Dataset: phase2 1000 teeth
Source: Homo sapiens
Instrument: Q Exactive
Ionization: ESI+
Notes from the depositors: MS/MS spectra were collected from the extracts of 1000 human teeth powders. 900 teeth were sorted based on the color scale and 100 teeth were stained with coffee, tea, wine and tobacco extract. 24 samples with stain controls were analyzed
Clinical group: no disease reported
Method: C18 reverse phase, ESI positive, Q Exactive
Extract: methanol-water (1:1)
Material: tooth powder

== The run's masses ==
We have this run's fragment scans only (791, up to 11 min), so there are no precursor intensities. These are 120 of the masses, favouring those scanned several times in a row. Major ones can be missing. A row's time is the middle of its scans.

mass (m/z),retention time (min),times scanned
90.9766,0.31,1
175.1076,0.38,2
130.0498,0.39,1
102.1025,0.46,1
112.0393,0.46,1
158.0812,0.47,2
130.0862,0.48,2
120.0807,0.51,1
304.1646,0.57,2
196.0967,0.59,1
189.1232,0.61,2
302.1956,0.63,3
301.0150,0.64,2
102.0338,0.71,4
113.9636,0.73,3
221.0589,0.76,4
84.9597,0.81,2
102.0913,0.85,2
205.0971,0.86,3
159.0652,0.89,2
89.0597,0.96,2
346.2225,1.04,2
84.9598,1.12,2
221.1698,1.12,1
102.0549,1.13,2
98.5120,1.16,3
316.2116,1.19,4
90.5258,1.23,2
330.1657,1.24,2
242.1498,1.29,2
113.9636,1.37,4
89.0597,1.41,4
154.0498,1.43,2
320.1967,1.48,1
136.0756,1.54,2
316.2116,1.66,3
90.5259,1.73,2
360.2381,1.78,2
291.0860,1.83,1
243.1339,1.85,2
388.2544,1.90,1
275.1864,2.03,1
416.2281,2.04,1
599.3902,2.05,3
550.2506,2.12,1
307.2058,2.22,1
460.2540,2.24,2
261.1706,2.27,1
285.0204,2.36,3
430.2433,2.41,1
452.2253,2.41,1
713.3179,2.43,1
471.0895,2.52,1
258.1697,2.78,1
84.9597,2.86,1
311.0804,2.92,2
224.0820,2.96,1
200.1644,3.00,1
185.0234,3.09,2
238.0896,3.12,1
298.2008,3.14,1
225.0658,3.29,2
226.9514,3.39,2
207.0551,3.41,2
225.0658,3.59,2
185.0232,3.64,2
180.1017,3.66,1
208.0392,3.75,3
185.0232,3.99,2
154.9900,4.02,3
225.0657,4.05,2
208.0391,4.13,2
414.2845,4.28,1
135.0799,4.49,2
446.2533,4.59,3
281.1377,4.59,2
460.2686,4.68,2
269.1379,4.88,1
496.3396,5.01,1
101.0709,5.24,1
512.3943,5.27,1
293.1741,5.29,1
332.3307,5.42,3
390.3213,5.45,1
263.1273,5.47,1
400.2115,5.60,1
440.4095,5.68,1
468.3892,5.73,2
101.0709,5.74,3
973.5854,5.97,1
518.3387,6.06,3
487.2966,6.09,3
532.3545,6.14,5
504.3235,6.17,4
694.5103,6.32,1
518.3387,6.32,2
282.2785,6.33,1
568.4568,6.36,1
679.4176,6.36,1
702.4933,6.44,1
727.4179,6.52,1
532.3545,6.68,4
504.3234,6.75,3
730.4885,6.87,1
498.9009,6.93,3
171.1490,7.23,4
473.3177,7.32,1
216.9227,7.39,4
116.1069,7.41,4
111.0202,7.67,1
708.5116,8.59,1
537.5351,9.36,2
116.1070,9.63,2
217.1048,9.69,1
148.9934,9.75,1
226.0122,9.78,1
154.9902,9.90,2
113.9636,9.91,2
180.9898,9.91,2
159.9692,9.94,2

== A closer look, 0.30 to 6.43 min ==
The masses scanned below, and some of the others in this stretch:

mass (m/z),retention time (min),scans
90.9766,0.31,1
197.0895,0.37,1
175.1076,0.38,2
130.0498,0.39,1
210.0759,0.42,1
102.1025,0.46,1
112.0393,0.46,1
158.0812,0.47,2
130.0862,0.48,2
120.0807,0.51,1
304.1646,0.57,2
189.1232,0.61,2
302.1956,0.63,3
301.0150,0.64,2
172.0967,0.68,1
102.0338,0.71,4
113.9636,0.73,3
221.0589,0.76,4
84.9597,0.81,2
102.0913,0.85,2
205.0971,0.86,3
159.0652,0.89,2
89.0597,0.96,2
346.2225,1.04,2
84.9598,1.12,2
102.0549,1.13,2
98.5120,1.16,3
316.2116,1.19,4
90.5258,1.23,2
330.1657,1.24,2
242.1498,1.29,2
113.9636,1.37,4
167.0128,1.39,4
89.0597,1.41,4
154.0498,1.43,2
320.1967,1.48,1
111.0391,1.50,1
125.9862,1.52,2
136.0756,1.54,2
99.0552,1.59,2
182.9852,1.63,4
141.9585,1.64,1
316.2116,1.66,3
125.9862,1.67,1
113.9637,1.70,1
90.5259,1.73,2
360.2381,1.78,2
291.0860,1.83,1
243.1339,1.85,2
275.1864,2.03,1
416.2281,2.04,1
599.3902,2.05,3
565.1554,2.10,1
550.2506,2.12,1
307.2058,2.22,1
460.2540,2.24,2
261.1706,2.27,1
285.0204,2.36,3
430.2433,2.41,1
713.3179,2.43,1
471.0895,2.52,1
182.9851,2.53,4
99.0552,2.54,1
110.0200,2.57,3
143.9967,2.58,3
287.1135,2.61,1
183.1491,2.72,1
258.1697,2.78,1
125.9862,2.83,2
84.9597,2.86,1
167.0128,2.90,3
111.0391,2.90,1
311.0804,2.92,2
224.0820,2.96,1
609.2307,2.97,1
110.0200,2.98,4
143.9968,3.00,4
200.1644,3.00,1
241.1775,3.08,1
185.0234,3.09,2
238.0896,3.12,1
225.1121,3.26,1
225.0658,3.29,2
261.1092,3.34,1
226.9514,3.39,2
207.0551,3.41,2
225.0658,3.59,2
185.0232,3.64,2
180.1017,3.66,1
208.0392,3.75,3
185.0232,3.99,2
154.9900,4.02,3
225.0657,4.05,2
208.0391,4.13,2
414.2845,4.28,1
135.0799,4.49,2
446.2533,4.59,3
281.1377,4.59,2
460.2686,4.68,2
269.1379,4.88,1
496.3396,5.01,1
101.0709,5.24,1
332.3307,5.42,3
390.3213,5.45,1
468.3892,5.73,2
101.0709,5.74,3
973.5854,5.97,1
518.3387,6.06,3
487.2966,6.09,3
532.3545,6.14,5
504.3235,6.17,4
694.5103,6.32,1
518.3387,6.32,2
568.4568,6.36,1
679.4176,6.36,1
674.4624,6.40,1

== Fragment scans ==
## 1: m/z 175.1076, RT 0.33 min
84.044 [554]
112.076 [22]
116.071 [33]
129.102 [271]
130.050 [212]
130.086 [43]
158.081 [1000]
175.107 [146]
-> [M+H]+ of C7H14N2O3, probably Theanine, CCNC(=O)CCC(N)C(=O)O. Confidence 0.88. Likely class: Carboxylic acids and derivatives.
Assigned peaks:
  m/z 84.044 C4H6NO+ (loss of C3H9NO2)
  m/z 129.102 C6H13N2O+ (loss of CH2O2)
  m/z 130.050 C5H8NO3+ (loss of C2H7N)
  m/z 130.086 C6H12NO2+ (loss of CH3NO)
  m/z 158.081 C7H12NO3+ (loss of NH3)
  m/z 175.107 C7H15N2O3+ precursor
Ranked candidates for C7H14N2O3 [M+H]+:
  Theanine, CCNC(=O)CCC(N)C(=O)O: 0.88
  none of these: 0.12

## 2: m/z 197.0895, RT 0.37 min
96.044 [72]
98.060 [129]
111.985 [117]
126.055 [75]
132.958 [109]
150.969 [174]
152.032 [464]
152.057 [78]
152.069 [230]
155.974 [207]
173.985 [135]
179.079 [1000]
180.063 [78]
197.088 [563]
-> Comes out with scan 1, and the two masses fit one molecule, C7H14N2O3, as [M+H]+ there and [M+Na]+ here. So this ion is probably C7H14N2NaO3+.
Assigned peaks:
  m/z 96.044 C5H6NO+
  m/z 98.060 C5H8NO+ (loss of C2H6NNaO2)
  m/z 126.055 C6H8NO2+
  m/z 152.032 C5H7NNaO3+ (loss of C2H7N)
  m/z 152.069 C6H11NNaO2+ (loss of CH3NO)
  m/z 179.079 C7H12N2NaO2+ (loss of H2O)
  m/z 180.063 C7H11NNaO3+ (loss of NH3)
  m/z 197.088 C7H14N2NaO3+ precursor
Ranked candidates for C7H14N2O3 [M+Na]+:
  Theanine, CCNC(=O)CCC(N)C(=O)O: 0.25
  Glutamine, N-ethyl-, CCNC(CCC(N)=O)C(=O)O: 0.04
  none of these: 0.71

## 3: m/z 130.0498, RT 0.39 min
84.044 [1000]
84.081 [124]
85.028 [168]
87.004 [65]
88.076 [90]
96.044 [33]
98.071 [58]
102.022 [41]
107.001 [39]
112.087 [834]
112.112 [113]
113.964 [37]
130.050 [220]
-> Ion formula C5H8NO3+; adduct and structure open. Confidence 1.00. Likely class: Carboxylic acids and derivatives. Possibly formed in the source.
Assigned peaks:
  m/z 84.044 C4H6NO+ (loss of CH2O2)
  m/z 85.028 C4H5O2+ (loss of CH3NO)
  m/z 130.050 C5H8NO3+ precursor

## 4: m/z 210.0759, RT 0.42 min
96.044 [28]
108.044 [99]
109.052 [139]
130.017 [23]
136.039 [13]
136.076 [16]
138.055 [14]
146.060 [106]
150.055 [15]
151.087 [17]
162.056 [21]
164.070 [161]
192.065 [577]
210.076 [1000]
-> Ion formula C10H12NO4+; adduct and structure open. Confidence 1.00.
Assigned peaks:
  m/z 96.044 C5H6NO+ (loss of C5H6O3)
  m/z 108.044 C6H6NO+ (loss of C4H6O3)
  m/z 109.052 C6H7NO+•
  m/z 146.060 C9H8NO+ (loss of CH2O2 + H2O)
  m/z 164.070 C9H10NO2+ (loss of CH2O2)
  m/z 192.065 C10H10NO3+ (loss of H2O)
  m/z 210.076 C10H12NO4+ precursor

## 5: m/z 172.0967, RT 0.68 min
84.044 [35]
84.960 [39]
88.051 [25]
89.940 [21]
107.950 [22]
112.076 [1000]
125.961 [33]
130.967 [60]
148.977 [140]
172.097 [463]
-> C8H14NO3+; most likely C8H13NO3 as [M+H]+. No structure assigned. Confidence 0.93.
Assigned peaks:
  m/z 112.076 C6H10NO+ (loss of C2H4O2)
  m/z 172.097 C8H14NO3+ precursor

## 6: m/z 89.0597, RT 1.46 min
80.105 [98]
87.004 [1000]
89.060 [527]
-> Ion formula C4H9O2+; adduct and structure open. This scan alone may not settle the call.

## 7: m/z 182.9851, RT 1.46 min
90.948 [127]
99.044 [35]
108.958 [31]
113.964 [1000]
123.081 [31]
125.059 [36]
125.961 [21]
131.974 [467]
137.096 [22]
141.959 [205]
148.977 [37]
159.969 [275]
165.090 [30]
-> Likely inorganic or metal-containing ion. Confidence 0.80.

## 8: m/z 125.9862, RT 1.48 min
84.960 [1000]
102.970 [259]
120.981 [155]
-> Probably not a sample metabolite as such: calcium adduct ion, CaC3H4NO2+. Confidence 0.65.

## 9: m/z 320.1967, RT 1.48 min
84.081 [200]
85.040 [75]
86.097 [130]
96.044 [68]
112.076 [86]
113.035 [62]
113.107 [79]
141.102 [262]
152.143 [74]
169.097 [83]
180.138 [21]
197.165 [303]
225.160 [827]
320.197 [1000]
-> Ion formula C17H26N3O3+; adduct and structure open. Confidence 0.95.
Assigned peaks:
  m/z 84.081 C5H10N+
  m/z 85.040 C3H5N2O+
  m/z 86.097 C5H12N+
  m/z 96.044 C5H6NO+
  m/z 112.076 C6H10NO+
  m/z 113.035 C4H5N2O2+
  m/z 113.107 C6H13N2+
  m/z 141.102 C7H13N2O+ (loss of C10H13NO2)
  m/z 152.143 C10H18N+ (loss of C7H8N2O3)
  m/z 169.097 C8H13N2O2+ (loss of C9H13NO)
  m/z 197.165 C11H21N2O+ (loss of C6H5NO2)
  m/z 225.160 C12H21N2O2+ (loss of C5H5NO)
  m/z 320.197 C17H26N3O3+ precursor

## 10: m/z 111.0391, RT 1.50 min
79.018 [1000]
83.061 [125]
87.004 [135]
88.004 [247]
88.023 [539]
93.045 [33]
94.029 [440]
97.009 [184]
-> Not annotated.

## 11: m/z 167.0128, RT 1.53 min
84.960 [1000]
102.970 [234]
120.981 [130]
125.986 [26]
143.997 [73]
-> Likely inorganic or metal-containing ion. Confidence 0.80.

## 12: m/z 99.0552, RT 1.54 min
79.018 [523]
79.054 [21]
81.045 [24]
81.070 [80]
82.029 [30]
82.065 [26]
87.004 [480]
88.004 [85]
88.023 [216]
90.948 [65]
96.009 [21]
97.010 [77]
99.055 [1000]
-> Ion formula C4H7N2O+; adduct and structure open. This scan alone may not settle the call.

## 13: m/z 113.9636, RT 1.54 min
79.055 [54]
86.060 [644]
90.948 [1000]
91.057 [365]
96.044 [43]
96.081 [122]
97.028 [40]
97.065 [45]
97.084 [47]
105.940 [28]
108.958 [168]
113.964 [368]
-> No annotation.

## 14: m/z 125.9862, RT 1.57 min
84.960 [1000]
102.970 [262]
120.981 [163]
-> Probably not a sample metabolite as such: calcium adduct ion, CaC3H4NO2+. Confidence 0.65.

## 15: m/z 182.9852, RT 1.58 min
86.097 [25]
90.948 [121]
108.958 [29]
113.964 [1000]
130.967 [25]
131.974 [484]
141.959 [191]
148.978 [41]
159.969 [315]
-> Likely inorganic or metal-containing ion. Confidence 0.80.

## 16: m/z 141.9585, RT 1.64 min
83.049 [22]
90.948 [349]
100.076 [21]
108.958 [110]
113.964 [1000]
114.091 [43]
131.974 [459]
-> Probably not a sample metabolite as such: iron adduct ion, FeC3H4NO2+. Confidence 0.97.

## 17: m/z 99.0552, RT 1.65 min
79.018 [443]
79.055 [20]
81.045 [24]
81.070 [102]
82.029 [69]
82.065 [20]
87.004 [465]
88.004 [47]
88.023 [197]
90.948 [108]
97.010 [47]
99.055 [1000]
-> Ion formula C4H7N2O+; adduct and structure open. This scan alone may not settle the call. Some main peaks are unassigned, so the spectrum may be mixed.

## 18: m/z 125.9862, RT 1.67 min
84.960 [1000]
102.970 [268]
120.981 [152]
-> Probably not a sample metabolite as such: calcium adduct ion, CaC3H4NO2+. Confidence 0.65.

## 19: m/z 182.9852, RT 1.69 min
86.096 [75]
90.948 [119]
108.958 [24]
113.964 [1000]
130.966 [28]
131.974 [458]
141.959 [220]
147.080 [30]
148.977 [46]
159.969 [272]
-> Likely inorganic or metal-containing ion. Confidence 0.80.

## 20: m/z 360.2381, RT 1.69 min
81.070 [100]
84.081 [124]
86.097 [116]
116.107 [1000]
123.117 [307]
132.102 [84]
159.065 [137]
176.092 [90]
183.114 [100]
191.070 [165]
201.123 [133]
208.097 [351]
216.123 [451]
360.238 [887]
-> Best ion formula, uncertain: C18H34NO6+. Confidence 0.56.
Assigned peaks:
  m/z 81.070 C6H9+
  m/z 84.081 C5H10N+
  m/z 86.097 C5H12N+
  m/z 116.107 C6H14NO+
  m/z 123.117 C9H15+
  m/z 132.102 C6H14NO2+
  m/z 159.065 C7H11O4+
  m/z 176.092 C7H14NO4+ (loss of C11H20O2)
  m/z 191.070 C11H11O3+
  m/z 216.123 C10H18NO4+ (loss of C8H16O2)
  m/z 360.238 C18H34NO6+ precursor

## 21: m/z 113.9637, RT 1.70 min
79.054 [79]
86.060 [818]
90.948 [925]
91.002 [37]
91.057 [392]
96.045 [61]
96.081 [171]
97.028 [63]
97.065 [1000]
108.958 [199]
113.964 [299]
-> No confident match or formula.

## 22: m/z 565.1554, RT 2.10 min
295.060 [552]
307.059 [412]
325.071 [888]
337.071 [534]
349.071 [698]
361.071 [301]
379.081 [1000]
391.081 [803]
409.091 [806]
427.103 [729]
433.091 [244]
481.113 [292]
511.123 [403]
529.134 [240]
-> [M+H]+ of Isoschaftoside (C26H28O14); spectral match. O=c1cc(-c2ccc(O)cc2)oc2c(C3OC(CO)C(O)C(O)C3O)c(O)c(C3OCC(O)C(O)C3O)c(O)c12 Alternative with the same formula: Schaftoside (O=c1cc(-c2ccc(O)cc2)oc2c(C3OCC(O)C(O)C3O)c(O)c(C3OC(CO)C(O)C(O)C3O)c(O)c12). Class: Flavonoids.
Assigned peaks:
  m/z 295.060 C17H11O5+
  m/z 307.059 C18H11O5+
  m/z 325.071 C18H13O6+
  m/z 337.071 C19H13O6+
  m/z 427.103 C22H19O9+ (loss of C4H10O5)
  m/z 433.091 C24H17O8+
  m/z 481.113 C25H21O10+
  m/z 511.123 C26H23O11+ (loss of 3 H2O)
  m/z 529.134 C26H25O12+ (loss of 2 H2O)

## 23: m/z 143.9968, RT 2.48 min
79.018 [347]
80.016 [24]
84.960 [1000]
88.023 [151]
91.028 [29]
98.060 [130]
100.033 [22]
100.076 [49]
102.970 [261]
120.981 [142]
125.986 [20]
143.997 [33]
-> Probably not a sample metabolite as such: calcium adduct ion, CaC3H6NO3+. Confidence 0.58.

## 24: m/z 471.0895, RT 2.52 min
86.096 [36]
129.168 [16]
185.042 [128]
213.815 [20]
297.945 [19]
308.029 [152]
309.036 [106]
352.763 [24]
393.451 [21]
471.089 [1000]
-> Mass differences fit C6H10O5 to 309.036. Fragments with one fitting formula: 86.096 C5H12N+. Possible markers: 86.096 (leucine or isoleucine immonium).

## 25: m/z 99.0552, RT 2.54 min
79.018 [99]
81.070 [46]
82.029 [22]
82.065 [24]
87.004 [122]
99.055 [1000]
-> Ion formula C4H7N2O+; adduct and structure open. This scan alone may not settle the call.

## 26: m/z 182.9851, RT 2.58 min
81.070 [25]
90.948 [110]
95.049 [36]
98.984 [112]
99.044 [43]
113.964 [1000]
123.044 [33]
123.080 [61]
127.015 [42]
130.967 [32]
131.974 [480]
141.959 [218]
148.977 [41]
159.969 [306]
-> Probably not a sample metabolite as such: iron adduct ion, FeC5H7N2O2+. This scan alone may not settle the call. Confidence 0.91.

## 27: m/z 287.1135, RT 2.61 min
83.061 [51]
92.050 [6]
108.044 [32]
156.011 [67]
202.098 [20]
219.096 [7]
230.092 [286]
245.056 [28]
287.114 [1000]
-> C14H15N4O3+; most likely C14H14N4O3 as [M+H]+. No structure assigned. Confidence 0.91.
Assigned peaks:
  m/z 83.061 C4H7N2+
  m/z 108.044 C6H6NO+ (loss of C8H9N3O2)
  m/z 202.098 C11H12N3O+ (loss of C3H3NO2)
  m/z 230.092 C12H12N3O2+ (loss of C2H3NO)
  m/z 287.114 C14H15N4O3+ precursor
Ranked candidates for C14H14N4O3 [M+H]+:
  1,3,7-trimethyl-8-phenoxypurine-2,6-dione, Cn1c(=O)c2c(nc(Oc3ccccc3)n2C)n(C)c1=O: 0.14
  Cn1c(=O)c2c(nc(-c3ccccc3O)n2C)n(C)c1=O (in silico): 0.04
  Cn1c(=O)c2c(nc(-c3cccc(O)c3)n2C)n(C)c1=O (in silico): 0.03
  none of these: 0.79

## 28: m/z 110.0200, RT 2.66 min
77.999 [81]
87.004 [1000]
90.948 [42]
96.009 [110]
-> Likely inorganic or metal-containing ion. Confidence 0.92.

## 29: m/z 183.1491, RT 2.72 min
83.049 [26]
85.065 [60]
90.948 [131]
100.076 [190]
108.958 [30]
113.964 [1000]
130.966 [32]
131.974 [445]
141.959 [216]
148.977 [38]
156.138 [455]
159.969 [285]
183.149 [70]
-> Ion formula C10H19N2O+; adduct and structure open. This scan alone may not settle the call. Some main peaks are unassigned, so the spectrum may be mixed.

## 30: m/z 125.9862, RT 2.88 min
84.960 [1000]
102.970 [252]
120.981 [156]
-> Probably not a sample metabolite as such: calcium adduct ion, CaC3H4NO2+. Confidence 0.65.

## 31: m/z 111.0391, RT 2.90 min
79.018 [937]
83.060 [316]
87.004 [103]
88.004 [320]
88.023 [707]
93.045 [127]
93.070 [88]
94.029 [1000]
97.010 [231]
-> Unknown.

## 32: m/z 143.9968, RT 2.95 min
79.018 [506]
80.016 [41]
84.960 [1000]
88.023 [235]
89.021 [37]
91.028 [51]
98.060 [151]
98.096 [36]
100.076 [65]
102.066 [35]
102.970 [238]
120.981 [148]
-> Probably not a sample metabolite as such: calcium adduct ion, CaC3H6NO3+. Confidence 0.58.

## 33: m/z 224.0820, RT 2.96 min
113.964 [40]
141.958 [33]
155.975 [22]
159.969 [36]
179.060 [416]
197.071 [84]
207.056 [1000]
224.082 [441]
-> [M+H]+ of C13H9N3O, probably phenazine-1-carboxamide, NC(=O)c1cccc2nc3ccccc3nc12. Confidence 0.86. Likely class: Diazanaphthalenes.
Assigned peaks:
  m/z 179.060 C12H7N2+ (loss of CH3NO)
  m/z 197.071 C12H9N2O+ (loss of HCN)
  m/z 207.056 C13H7N2O+ (loss of NH3)
  m/z 224.082 C13H10N3O+ precursor
Ranked candidates for C13H9N3O [M+H]+:
  phenazine-1-carboxamide, NC(=O)c1cccc2nc3ccccc3nc12: 0.86
  none of these: 0.14

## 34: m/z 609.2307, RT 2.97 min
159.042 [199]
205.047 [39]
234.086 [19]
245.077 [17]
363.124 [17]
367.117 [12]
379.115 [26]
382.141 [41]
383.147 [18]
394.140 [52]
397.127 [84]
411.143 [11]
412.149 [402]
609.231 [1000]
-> [M+Na]+ of C31H38O11; a weak lead is COc1cc(CC2COC(c3cc(OC)c(OC(CO)C(O)c4ccc(O)c(OC)c4)c(OC)c3)C2CO)ccc1O or something close to it. Confidence 0.51.
Assigned peaks:
  m/z 159.042 C8H8NaO2+
  m/z 205.047 C9H10NaO4+
  m/z 363.124 C22H19O5+
  m/z 379.115 C20H20NaO6+
  m/z 382.141 C22H22O6+•
  m/z 412.149 C21H25NaO7+•
  m/z 609.231 C31H38NaO11+ precursor
Ranked candidates for C31H38O11 [M+Na]+:
  COc1cc(CC2COC(c3cc(OC)c(OC(CO)C(O)c4ccc(O)c(OC)c4)c(OC)c3)C2CO)ccc1O: 0.25
  COc1cc(C(O)C(CO)Oc2c(OC)cc(C3Oc4c(OC)cc(CCCO)cc4C3CO)cc2OC)ccc1O: 0.24
  none of these: 0.51

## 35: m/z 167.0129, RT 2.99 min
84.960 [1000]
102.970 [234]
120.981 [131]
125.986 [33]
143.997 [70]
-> Likely inorganic or metal-containing ion. Confidence 0.80.

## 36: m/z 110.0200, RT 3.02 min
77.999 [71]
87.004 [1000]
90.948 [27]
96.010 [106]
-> Likely inorganic or metal-containing ion. Confidence 0.92.

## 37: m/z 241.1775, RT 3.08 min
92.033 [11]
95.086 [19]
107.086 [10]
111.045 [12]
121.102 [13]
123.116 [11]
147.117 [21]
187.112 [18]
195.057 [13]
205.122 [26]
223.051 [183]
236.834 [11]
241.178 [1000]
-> Best ion formula, uncertain: C12H26NaO3+. This scan alone may not settle the call.

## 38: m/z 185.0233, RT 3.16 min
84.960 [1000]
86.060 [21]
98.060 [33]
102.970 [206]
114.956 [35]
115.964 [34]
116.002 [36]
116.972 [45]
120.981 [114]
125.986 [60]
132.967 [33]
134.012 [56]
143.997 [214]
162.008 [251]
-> Probably not a sample metabolite as such: calcium adduct ion, CaC5H9N2O3+. Confidence 0.93.

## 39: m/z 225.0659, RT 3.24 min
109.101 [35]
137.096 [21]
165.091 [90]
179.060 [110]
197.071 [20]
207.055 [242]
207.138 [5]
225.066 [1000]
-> [M+H]+ of C13H8N2O2, probably phenazine-1-carboxylic acid, O=C(O)c1cccc2nc3ccccc3nc12. Confidence 0.72.
Assigned peaks:
  m/z 179.060 C12H7N2+ (loss of CH2O2)
  m/z 197.071 C12H9N2O+ (loss of CO)
  m/z 207.055 C13H7N2O+ (loss of H2O)
  m/z 225.066 C13H9N2O2+ precursor
Ranked candidates for C13H8N2O2 [M+H]+:
  phenazine-1-carboxylic acid, O=C(O)c1cccc2nc3ccccc3nc12: 0.72
  none of these: 0.28

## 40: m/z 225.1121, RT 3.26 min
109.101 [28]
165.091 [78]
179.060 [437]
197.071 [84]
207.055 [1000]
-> Ion formula C12H17O4+; adduct and structure open. This scan alone may not settle the call.

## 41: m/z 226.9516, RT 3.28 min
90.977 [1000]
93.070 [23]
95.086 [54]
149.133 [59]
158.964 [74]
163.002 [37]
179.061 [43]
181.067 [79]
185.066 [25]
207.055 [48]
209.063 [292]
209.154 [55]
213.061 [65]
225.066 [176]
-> Likely salt cluster ion. This scan alone may not settle the call. Confidence 0.95.

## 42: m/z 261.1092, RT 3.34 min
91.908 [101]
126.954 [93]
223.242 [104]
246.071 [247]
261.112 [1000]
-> Best ion formula, uncertain: C13H18NaO4+. This scan alone may not settle the call.

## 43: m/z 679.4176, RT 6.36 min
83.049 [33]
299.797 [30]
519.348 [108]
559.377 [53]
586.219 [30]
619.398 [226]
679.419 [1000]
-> Ion formula C39H60NaO8+; adduct and structure open. Confidence 0.97. Likely class: Prenol lipids.
Assigned peaks:
  m/z 83.049 C5H7O+
  m/z 519.348 C34H47O4+
  m/z 619.398 C37H56NaO6+ (loss of C2H4O2)
  m/z 679.419 C39H60NaO8+ precursor

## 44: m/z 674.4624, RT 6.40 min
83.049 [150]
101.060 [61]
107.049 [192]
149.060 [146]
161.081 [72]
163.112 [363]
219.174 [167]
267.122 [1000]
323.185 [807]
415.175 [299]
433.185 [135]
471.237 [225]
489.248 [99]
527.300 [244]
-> [M+NH4]+ of C39H60O8, probably CC(C)(C)c1cc(CCC(=O)OCC(CO)(CO)COC(=O)CCc2cc(C(C)(C)C)c(O)c(C(C)(C)C)c2)cc(C(C)(C)C)c1O. Confidence 0.77. Likely class: Benzene and substituted derivatives.
Assigned peaks:
  m/z 83.049 C5H7O+
  m/z 101.060 C5H9O2+
  m/z 107.049 C7H7O+ hydroxybenzyl
  m/z 149.060 C9H9O2+
  m/z 161.081 C7H13O4+
  m/z 163.112 C11H15O+
  m/z 219.174 C15H23O+ (*Cc1cc(C(C)(C)C)c(O)c(C(C)(C)C)c1)
  m/z 267.122 C14H19O5+
  m/z 323.185 C18H27O5+
  m/z 433.185 C23H29O8+
  m/z 489.248 C27H37O8+ (loss of C12H27N)
Ranked candidates for C39H60O8 [M+NH4]+:
  CC(C)(C)c1cc(CCC(=O)OCC(CO)(CO)COC(=O)CCc2cc(C(C)(C)C)c(O)c(C(C)(C)C)c2)cc(C(C)(C)C)c1O: 0.77
  none of these: 0.23

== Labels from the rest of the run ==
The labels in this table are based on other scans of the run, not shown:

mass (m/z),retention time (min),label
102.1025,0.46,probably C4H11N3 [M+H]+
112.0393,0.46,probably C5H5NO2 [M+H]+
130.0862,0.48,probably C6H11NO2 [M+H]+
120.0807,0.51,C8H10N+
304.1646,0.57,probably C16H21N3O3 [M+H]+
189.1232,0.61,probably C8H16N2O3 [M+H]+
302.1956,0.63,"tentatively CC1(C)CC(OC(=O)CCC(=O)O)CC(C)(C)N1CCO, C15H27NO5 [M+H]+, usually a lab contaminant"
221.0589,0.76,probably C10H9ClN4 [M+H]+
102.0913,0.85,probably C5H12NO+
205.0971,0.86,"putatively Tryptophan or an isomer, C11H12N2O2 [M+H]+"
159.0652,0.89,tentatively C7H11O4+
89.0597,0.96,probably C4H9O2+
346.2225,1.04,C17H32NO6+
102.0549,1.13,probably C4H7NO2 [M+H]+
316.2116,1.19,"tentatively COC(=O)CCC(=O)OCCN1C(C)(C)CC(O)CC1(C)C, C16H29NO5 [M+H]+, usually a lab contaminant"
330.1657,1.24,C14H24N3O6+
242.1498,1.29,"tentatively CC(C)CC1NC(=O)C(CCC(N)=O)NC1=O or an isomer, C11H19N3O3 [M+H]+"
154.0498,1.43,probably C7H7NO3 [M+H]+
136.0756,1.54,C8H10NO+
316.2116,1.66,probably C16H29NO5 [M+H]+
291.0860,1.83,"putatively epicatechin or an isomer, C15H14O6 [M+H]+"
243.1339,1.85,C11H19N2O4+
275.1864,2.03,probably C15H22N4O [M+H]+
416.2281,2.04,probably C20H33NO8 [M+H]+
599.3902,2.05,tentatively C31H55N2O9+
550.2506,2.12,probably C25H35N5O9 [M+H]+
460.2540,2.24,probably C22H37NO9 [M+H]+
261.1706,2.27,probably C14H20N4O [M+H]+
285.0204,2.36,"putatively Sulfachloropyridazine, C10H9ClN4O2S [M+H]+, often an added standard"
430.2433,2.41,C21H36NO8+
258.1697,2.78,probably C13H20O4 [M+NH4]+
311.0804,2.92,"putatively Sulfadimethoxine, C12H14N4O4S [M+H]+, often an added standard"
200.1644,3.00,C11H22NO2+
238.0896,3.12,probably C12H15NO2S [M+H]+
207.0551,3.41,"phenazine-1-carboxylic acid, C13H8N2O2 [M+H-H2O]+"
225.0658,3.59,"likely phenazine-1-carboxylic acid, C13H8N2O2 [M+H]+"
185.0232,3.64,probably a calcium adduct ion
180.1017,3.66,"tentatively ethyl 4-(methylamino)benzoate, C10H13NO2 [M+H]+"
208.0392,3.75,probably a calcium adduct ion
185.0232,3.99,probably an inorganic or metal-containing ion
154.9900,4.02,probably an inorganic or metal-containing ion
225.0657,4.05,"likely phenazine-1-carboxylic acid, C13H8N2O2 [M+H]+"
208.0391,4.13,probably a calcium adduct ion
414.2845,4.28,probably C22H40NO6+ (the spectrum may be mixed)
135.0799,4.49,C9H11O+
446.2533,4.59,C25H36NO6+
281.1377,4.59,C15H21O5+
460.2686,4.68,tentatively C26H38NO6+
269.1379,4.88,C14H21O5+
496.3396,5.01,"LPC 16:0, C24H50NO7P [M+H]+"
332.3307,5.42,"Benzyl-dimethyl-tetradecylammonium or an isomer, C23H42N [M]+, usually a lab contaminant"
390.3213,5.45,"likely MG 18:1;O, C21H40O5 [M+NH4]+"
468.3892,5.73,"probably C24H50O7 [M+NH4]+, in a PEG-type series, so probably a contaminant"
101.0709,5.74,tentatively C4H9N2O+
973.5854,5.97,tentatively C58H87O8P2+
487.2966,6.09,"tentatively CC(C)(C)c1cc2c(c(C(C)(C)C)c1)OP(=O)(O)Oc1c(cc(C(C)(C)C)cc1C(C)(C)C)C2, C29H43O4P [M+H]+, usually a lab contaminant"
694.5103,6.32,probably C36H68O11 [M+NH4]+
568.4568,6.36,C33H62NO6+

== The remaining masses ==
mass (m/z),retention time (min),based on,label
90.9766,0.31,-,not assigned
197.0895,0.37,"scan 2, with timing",probably [M+Na]+ of the molecule that gives 175.1076 (likely Theanine)
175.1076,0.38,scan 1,"likely Theanine, C7H14N2O3 [M+H]+"
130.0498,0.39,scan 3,C5H8NO3+
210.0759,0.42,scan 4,C10H12NO4+
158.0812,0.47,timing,probably [M+H-NH3]+ of the molecule that gives 175.1076 (likely Theanine)
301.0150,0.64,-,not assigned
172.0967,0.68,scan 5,probably C8H13NO3 [M+H]+
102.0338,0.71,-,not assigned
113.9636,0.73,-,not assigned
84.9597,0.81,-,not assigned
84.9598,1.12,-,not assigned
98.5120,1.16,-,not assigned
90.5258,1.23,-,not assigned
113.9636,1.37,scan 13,not assigned
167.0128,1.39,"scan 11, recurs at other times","probably an inorganic or metal-containing ion (perhaps background, or a peak's tail)"
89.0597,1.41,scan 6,probably C4H9O2+
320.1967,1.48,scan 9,C17H26N3O3+
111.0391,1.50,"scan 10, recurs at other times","not assigned (perhaps background, or a peak's tail)"
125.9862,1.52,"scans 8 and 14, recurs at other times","probably a calcium adduct ion (perhaps background, or a peak's tail)"
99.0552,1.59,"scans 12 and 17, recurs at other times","probably C4H7N2O+ (perhaps background, or a peak's tail)"
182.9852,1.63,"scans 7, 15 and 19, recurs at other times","probably an inorganic or metal-containing ion (perhaps background, or a peak's tail)"
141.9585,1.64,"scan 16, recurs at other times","probably an iron adduct ion (perhaps background, or a peak's tail)"
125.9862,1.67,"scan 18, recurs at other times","probably a calcium adduct ion (perhaps background, or a peak's tail)"
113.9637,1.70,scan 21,not assigned
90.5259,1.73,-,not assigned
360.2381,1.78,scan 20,tentatively C18H34NO6+
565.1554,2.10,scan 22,"putatively Isoschaftoside or an isomer, C26H28O14 [M+H]+"
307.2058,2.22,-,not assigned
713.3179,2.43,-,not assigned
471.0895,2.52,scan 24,not assigned
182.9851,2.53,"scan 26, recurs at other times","probably an iron adduct ion (perhaps background, or a peak's tail)"
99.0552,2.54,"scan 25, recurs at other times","probably C4H7N2O+ (perhaps background, or a peak's tail)"
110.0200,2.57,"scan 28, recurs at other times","probably an inorganic or metal-containing ion (perhaps background, or a peak's tail)"
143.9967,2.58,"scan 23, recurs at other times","probably a calcium adduct ion (perhaps background, or a peak's tail)"
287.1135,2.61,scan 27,probably C14H14N4O3 [M+H]+
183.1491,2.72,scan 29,probably C10H19N2O+ (the spectrum may be mixed)
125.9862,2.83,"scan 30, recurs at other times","probably a calcium adduct ion (perhaps background, or a peak's tail)"
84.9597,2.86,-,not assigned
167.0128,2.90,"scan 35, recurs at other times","probably an inorganic or metal-containing ion (perhaps background, or a peak's tail)"
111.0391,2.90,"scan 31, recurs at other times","not assigned (perhaps background, or a peak's tail)"
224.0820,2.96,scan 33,"likely phenazine-1-carboxamide, C13H9N3O [M+H]+"
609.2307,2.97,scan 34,"tentatively COc1cc(CC2COC(c3cc(OC)c(OC(CO)C(O)c4ccc(O)c(OC)c4)c(OC)c3)C2CO)ccc1O or an isomer, C31H38O11 [M+Na]+"
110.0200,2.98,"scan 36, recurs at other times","probably an inorganic or metal-containing ion (perhaps background, or a peak's tail)"
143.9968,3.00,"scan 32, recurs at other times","probably a calcium adduct ion (perhaps background, or a peak's tail)"
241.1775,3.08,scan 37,tentatively C12H26NaO3+
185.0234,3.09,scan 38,probably a calcium adduct ion
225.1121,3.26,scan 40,probably C12H17O4+
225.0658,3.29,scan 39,"likely phenazine-1-carboxylic acid, C13H8N2O2 [M+H]+"
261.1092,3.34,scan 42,tentatively C13H18NaO4+
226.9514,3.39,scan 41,probably a salt cluster ion
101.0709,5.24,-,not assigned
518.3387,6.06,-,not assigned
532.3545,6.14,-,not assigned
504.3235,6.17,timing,"probably [M+NH4]+ of the molecule that gives 487.2966 (C29H43O4P), usually a lab contaminant"
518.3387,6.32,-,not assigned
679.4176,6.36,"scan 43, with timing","probably [M+Na]+ of the molecule that gives 674.4624 (C39H60O8), usually a lab contaminant"
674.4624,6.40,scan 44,"likely CC(C)(C)c1cc(CCC(=O)OCC(CO)(CO)COC(=O)CCc2cc(C(C)(C)C)c(O)c(C(C)(C)C)c2)cc(C(C)(C)C)c1O, C39H60O8 [M+NH4]+, usually a lab contaminant"

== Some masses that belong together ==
- At 0.38 min, 3 masses probably come from one molecule, likely Theanine (C7H14N2O3): 175.1076 [M+H]+, 197.0895 [M+Na]+ and 158.0812 [M+H-NH3]+.
- At 6.09 min, 2 masses probably come from one molecule, tentatively CC(C)(C)c1cc2c(c(C(C)(C)C)c1)OP(=O)(O)Oc1c(cc(C(C)(C)C)cc1C(C)(C)C)C2 (C29H43O4P), usually a lab contaminant: 487.2966 [M+H]+ and 504.3235 [M+NH4]+.
- At 6.40 min, 2 masses probably come from one molecule, likely CC(C)(C)c1cc(CCC(=O)OCC(CO)(CO)COC(=O)CCc2cc(C(C)(C)C)c(O)c(C(C)(C)C)c2)cc(C(C)(C)C)c1O (C39H60O8), usually a lab contaminant: 674.4624 [M+NH4]+ and 679.4176 [M+Na]+.